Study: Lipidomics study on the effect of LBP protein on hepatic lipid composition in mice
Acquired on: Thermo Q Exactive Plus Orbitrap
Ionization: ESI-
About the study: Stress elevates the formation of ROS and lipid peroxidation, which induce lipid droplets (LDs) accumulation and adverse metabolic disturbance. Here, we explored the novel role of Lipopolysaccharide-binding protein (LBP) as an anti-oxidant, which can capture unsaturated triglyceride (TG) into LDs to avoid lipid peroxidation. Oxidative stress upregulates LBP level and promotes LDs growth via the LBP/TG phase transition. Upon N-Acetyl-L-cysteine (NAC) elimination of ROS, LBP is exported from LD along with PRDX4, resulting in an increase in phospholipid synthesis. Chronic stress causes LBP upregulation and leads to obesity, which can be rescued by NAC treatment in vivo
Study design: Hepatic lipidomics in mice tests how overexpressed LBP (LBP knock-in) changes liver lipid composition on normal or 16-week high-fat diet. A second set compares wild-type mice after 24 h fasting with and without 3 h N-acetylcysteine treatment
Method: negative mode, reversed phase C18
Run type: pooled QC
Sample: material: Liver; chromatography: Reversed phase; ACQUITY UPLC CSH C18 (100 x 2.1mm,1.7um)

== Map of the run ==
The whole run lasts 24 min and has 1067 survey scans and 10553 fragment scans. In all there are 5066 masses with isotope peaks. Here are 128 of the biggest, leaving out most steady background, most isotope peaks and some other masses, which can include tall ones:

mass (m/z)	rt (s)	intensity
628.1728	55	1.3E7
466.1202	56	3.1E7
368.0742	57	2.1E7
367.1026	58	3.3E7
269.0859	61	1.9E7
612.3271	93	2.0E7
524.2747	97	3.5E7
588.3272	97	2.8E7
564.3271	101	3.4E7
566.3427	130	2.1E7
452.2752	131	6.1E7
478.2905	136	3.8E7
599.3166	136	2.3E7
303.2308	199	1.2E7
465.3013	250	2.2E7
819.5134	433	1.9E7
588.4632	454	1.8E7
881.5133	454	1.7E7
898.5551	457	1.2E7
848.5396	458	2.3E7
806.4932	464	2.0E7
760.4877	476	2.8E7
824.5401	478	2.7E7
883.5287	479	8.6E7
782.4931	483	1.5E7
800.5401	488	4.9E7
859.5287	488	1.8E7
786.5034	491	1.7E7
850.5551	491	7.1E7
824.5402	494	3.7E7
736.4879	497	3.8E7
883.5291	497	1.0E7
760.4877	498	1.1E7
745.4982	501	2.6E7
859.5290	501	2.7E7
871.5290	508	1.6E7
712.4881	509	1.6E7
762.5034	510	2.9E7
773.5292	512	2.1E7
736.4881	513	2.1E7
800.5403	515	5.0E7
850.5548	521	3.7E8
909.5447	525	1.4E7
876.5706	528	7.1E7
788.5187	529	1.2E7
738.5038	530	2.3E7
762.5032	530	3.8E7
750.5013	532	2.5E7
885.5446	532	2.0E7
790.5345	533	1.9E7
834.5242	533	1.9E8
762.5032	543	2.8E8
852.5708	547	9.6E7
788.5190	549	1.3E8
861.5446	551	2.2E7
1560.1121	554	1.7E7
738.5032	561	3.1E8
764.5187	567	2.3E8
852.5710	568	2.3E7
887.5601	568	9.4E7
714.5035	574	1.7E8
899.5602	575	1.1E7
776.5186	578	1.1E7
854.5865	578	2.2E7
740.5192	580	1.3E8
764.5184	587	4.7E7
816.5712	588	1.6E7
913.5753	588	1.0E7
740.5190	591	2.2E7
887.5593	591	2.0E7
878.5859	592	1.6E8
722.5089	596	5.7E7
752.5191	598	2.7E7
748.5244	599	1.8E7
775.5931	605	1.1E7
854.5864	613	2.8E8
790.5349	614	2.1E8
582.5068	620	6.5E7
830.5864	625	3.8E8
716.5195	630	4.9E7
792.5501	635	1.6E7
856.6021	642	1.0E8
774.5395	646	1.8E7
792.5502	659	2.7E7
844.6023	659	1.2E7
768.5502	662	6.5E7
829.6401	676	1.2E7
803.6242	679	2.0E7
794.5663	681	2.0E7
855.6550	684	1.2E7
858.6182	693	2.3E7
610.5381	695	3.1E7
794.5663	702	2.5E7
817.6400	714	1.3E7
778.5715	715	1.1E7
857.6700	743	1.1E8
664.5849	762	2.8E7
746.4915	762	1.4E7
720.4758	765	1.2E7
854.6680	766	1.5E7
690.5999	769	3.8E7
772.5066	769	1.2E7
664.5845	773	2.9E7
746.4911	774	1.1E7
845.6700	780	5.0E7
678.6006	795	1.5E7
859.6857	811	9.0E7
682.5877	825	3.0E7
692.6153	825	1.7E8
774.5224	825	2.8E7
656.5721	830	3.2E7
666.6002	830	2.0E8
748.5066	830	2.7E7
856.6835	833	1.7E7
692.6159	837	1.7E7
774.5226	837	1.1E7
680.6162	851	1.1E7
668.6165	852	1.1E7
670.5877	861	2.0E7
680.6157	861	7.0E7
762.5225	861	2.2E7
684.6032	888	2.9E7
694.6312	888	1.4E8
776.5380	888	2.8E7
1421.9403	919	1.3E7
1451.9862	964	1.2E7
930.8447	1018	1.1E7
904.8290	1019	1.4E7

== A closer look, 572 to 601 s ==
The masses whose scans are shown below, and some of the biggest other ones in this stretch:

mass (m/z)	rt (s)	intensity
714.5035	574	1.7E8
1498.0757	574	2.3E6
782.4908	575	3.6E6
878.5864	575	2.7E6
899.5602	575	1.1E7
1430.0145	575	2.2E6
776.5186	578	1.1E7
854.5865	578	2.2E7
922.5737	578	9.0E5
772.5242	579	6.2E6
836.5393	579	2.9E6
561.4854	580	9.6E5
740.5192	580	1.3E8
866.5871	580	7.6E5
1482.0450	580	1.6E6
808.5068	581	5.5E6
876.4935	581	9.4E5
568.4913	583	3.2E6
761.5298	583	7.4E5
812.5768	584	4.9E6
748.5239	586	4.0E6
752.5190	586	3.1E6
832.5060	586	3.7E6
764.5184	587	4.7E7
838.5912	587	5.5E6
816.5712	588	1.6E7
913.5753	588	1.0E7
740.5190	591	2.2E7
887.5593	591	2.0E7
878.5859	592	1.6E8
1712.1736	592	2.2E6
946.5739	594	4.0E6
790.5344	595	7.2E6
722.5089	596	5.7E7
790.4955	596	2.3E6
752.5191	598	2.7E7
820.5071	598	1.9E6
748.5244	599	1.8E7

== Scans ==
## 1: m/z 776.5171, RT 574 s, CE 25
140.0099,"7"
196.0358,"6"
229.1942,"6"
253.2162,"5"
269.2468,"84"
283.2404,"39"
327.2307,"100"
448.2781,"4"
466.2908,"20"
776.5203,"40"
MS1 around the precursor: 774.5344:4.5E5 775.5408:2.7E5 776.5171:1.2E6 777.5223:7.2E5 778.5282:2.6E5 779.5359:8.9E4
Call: Level 3: PE 17:0_22:6 | C44H76NO8P | [M-H]-.
Assigned peaks:
140.0099 C2H7NO4P-
196.0358 C5H11NO5P-
229.1942 C17H25-
253.2162 C16H29O2-
269.2468 C17H33O2-
283.2404 C21H31-
327.2307 C22H31O2-
466.2908 C22H45NO7P-
776.5203 C44H75NO8P- (precursor)

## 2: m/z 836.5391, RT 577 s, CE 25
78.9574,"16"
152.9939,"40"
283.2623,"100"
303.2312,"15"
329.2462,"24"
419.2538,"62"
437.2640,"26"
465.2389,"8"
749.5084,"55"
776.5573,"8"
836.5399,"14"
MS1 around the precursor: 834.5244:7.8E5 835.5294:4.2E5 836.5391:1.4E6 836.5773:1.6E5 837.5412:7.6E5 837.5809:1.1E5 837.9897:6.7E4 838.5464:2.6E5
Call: phosphatidylserine; PS 18:0_22:5; C46H80NO10P; [M-H]-. Double-bond positions are not determined.
Assigned peaks:
152.9939 C3H6O5P-
283.2623 C18H35O2-
303.2312 C20H31O2-
329.2462 C22H33O2-
419.2538 C21H40O6P-
437.2640 C21H42O7P-
465.2389 C25H38O6P-
749.5084 C43H74O8P- loss of C3H5NO2
836.5399 C46H79NO10P- (precursor)

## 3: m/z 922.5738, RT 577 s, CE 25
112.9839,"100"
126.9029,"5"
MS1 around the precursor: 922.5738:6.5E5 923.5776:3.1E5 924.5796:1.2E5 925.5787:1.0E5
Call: Best ion formula, uncertain: C48H86NNaO12P-. This ion alone may not settle the call. Confidence 0.51.
Assigned peaks:
112.9839 C2H2NaO4-

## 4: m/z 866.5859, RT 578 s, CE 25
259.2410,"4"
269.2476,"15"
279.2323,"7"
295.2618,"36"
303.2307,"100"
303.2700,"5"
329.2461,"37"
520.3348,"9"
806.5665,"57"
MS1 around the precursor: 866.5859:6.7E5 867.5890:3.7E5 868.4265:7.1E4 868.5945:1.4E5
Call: Lipid: PC 39:5 (C47H84NO8P, [M+HCOO]-). Only the total of carbons and double bonds is known.
Assigned peaks:
259.2410 C19H31-
295.2618 C19H35O2-
303.2307 C20H31O2-
329.2461 C22H33O2-
806.5665 C46H81NO8P- loss of C2H4O2

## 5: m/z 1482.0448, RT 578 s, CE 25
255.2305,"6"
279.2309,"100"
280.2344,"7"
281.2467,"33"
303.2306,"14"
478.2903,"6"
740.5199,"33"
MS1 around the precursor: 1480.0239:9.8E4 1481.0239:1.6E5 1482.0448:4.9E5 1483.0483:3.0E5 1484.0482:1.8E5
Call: Ion formula C82H151N2O16P2-; adduct and structure open. Confidence 0.98. Likely class: Glycerophospholipids. This ion alone may not settle the call.
Assigned peaks:
255.2305 C16H31O2-
279.2309 C18H31O2-
281.2467 C18H33O2-
303.2306 C20H31O2-
478.2903 C23H45NO7P-

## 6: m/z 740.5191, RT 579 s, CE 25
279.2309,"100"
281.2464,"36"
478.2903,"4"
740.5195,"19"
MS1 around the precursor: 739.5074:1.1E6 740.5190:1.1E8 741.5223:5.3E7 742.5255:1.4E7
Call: phosphatidylethanolamine; PE 18:1_18:2; C41H76NO8P; [M-H]-. Chain lengths come from the fragments; sn-positions and double-bond positions are open.
Assigned peaks:
279.2309 C18H31O2-
281.2464 C18H33O2-
478.2903 C23H45NO7P-
740.5195 C41H75NO8P- (precursor)

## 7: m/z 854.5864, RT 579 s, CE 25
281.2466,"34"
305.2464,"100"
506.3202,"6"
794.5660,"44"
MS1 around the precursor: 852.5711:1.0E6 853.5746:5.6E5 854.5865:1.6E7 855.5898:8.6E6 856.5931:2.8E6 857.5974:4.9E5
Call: The fragments point to phosphatidylcholine: PC 18:1_20:3, C46H84NO8P, [M+HCOO]-. Double-bond positions are not determined.
Assigned peaks:
281.2466 C18H33O2-
305.2464 C20H33O2-
506.3202 C25H49NO7P-
794.5660 C45H81NO8P- loss of C2H4O2

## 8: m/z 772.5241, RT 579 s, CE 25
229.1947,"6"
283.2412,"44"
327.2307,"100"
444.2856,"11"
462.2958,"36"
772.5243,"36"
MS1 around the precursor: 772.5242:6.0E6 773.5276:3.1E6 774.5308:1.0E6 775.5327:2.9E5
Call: Likely formula C45H76NO7P ([M-H]-, ion C45H75NO7P-). Confidence 0.99. Likely class: Glycerophospholipids.
Assigned peaks:
229.1947 C17H25-
283.2412 C21H31-
327.2307 C22H31O2-
444.2856 C23H43NO5P-
462.2958 C23H45NO6P-
772.5243 C45H75NO7P- (precursor)

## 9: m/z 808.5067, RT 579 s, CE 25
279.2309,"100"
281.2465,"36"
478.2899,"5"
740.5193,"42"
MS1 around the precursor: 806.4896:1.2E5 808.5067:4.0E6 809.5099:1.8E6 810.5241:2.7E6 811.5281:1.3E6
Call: Elutes with scan 6, and the two masses fit one molecule, C41H76NO8P, as [M-H]- there and [M-H+HCOONa]- here. That would make the ion C42H76NNaO10P-.
Assigned peaks:
279.2309 C18H31O2-
281.2465 C18H33O2-
478.2899 C23H45NO7P-
740.5193 C41H75NO8P- loss of CHNaO2

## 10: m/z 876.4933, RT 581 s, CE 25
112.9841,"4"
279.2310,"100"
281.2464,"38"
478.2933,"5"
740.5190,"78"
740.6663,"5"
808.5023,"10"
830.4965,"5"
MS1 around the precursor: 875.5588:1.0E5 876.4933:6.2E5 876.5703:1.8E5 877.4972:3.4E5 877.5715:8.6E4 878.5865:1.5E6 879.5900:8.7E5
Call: Best ion formula, uncertain: C45H74F3NO10P-. This ion alone may not settle the call. Confidence 0.59.
Assigned peaks:
112.9841 C2F3O2-
281.2464 C18H33O2-

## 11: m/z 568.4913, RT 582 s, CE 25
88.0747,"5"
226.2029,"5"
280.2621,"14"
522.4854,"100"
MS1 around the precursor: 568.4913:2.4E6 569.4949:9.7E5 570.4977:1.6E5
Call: Ion formula C34H66NO5-; adduct and structure open. Confidence 0.98. Likely class: Sphingolipids.
Assigned peaks:
280.2621 C18H34NO-
522.4854 C33H64NO3- loss of CH2O2

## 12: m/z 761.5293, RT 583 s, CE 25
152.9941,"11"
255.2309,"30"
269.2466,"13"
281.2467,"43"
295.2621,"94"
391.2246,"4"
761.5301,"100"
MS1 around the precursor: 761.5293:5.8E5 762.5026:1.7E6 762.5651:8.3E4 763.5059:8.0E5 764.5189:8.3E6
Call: [M-H]- of PG 35:1, C41H79O10P (rule-based lipid annotation).
Assigned peaks:
152.9941 C3H6O5P-
255.2309 C16H31O2-
269.2466 C17H33O2-
281.2467 C18H33O2-
295.2621 C19H35O2-
391.2246 C26H31O3-
761.5301 C41H78O10P- (precursor)

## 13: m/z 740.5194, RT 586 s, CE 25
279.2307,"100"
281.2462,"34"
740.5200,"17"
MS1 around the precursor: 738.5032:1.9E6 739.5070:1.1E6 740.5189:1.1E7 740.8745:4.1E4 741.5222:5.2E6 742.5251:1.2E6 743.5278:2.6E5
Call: Lipid: PE 18:1_18:2 (C41H76NO8P, [M-H]-). Double-bond positions are not determined.
Assigned peaks:
279.2307 C18H31O2-
281.2462 C18H33O2-
740.5200 C41H75NO8P- (precursor)

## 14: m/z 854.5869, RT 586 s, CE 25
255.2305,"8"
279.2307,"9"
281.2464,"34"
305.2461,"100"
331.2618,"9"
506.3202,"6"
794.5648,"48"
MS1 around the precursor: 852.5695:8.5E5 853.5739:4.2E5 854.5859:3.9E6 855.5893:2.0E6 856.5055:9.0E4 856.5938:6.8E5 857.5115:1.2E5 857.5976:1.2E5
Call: Lipid: PC 18:1_20:3 (C46H84NO8P, [M+HCOO]-).
Assigned peaks:
255.2305 C16H31O2-
279.2307 C18H31O2-
281.2464 C18H33O2-
305.2461 C20H33O2-
331.2618 C22H35O2-
506.3202 C25H49NO7P-
794.5648 C45H81NO8P- loss of C2H4O2

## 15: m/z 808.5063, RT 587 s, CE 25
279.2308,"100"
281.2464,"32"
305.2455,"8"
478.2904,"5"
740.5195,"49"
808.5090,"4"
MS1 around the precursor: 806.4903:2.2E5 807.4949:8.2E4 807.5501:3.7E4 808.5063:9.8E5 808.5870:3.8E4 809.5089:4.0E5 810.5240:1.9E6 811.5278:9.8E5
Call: Elutes with scan 6, and the two masses fit one molecule, C41H76NO8P, as [M-H]- there and [M-H+HCOONa]- here. That would make the ion C42H76NNaO10P-.
Assigned peaks:
279.2308 C18H31O2-
281.2464 C18H33O2-
305.2455 C20H33O2-
478.2904 C23H45NO7P-
740.5195 C41H75NO8P- loss of CHNaO2
808.5090 C42H76NNaO10P- (precursor)

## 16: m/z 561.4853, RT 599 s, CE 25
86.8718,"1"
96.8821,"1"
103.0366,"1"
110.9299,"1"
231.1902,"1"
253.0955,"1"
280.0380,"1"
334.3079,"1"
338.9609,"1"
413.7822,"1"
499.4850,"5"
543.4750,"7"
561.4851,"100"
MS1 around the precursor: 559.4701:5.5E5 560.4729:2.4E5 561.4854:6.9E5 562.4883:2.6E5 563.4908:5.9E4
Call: Ion formula C36H65O4-; adduct and structure open. This scan alone may not settle the call. Confidence 0.93.
Assigned peaks:
499.4850 C35H63O- loss of CH2O3
543.4750 C36H63O3- loss of H2O
561.4851 C36H65O4- (precursor)
Candidates for C36H66O4 [M-H]-, with the chance of each:
CCCCCCCCC1C(CCCCCC)C=CC(CCCCCCCC(=O)O)C1CCCCCCCC(=O)O: 0.09
CCCCCCCCC1C(CCCCCCCC(=O)O)C=CC(CCCCCC)C1CCCCCCCC(=O)O: 0.03
CCCCCCCC1C(CCCCC)C=CC(CCCCCCCCC(=O)O)C1CCCCCCCCC(=O)O: 0.03
something else: 0.85

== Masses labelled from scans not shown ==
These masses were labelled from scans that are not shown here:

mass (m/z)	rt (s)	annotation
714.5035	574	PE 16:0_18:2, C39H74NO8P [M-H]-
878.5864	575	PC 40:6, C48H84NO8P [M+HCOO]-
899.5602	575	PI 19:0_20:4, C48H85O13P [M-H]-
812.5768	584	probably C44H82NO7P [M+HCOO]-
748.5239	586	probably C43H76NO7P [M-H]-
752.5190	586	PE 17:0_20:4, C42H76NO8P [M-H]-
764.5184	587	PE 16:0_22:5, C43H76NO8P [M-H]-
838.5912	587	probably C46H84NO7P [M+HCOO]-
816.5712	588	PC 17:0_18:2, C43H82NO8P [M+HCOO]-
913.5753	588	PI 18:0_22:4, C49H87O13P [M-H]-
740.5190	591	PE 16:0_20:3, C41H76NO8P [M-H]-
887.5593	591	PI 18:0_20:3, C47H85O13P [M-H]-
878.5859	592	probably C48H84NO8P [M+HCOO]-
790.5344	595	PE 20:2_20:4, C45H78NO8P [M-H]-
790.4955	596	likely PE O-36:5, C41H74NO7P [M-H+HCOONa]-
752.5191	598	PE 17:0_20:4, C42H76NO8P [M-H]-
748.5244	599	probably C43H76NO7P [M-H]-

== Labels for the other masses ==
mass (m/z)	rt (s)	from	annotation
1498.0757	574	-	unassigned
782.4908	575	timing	probably [M-H+HCOONa]- of the molecule that gives 714.5035 (PE 16:0_18:2)
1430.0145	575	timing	probably [2M-H]- of the molecule that gives 714.5035 (PE 16:0_18:2)
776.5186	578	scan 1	PE 17:0_22:6, C44H76NO8P [M-H]-
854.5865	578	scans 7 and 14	PC 18:1_20:3, C46H84NO8P [M+HCOO]-
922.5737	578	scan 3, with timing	probably [M+HCOO+HCOONa]- of the molecule that gives 854.5865 (PC 18:1_20:3)
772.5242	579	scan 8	probably C45H76NO7P [M-H]-
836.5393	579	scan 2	PS 18:0_22:5, C46H80NO10P [M-H]-
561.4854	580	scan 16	probably C36H65O4-
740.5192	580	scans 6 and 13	PE 18:1_18:2, C41H76NO8P [M-H]-
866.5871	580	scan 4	PC 39:5, C47H84NO8P [M+HCOO]-
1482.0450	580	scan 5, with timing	probably [2M-H]- of the molecule that gives 740.5192 (PE 18:1_18:2)
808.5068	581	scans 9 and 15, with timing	probably [M-H+HCOONa]- of the molecule that gives 740.5192 (PE 18:1_18:2)
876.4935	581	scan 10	tentatively C45H74F3NO10P-
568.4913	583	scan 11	C34H66NO5-
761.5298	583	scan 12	PG 35:1 or its isomer BMP, C41H79O10P [M-H]-
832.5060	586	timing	probably [M-H+HCOONa]- of the molecule that gives 764.5184 (PE 16:0_22:5)
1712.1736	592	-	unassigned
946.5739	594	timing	probably [M+HCOO+HCOONa]- of the molecule that gives 878.5859 (C48H84NO8P)
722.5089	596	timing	probably [M-H]- of the molecule that gives 790.4955 (likely PE O-36:5)
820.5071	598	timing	probably [M-H+HCOONa]- of the molecule that gives 752.5191 (PE 17:0_20:4)

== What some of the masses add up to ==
- At 574 s, 3 masses probably come from one molecule, PE 16:0_18:2 (C39H74NO8P): 714.5035 [M-H]-, 782.4908 [M-H+HCOONa]- and 1430.0145 [2M-H]-.
- At 578 s, 2 masses probably come from one molecule, PC 18:1_20:3 (C46H84NO8P): 854.5865 [M+HCOO]- and 922.5737 [M+HCOO+HCOONa]-.
- At 580 s, 3 masses probably come from one molecule, PE 18:1_18:2 (C41H76NO8P): 740.5192 [M-H]-, 808.5068 [M-H+HCOONa]- and 1482.0450 [2M-H]-.
- At 587 s, 2 masses probably come from one molecule, PE 16:0_22:5 (C43H76NO8P): 764.5184 [M-H]- and 832.5060 [M-H+HCOONa]-.
- At 592 s, 2 masses probably come from one molecule, C48H84NO8P: 878.5859 [M+HCOO]- and 946.5739 [M+HCOO+HCOONa]-.
- At 596 s, 2 masses probably come from one molecule, likely PE O-36:5 (C41H74NO7P): 790.4955 [M-H+HCOONa]- and 722.5089 [M-H]-.
- At 598 s, 2 masses probably come from one molecule, PE 17:0_20:4 (C42H76NO8P): 752.5191 [M-H]- and 820.5071 [M-H+HCOONa]-.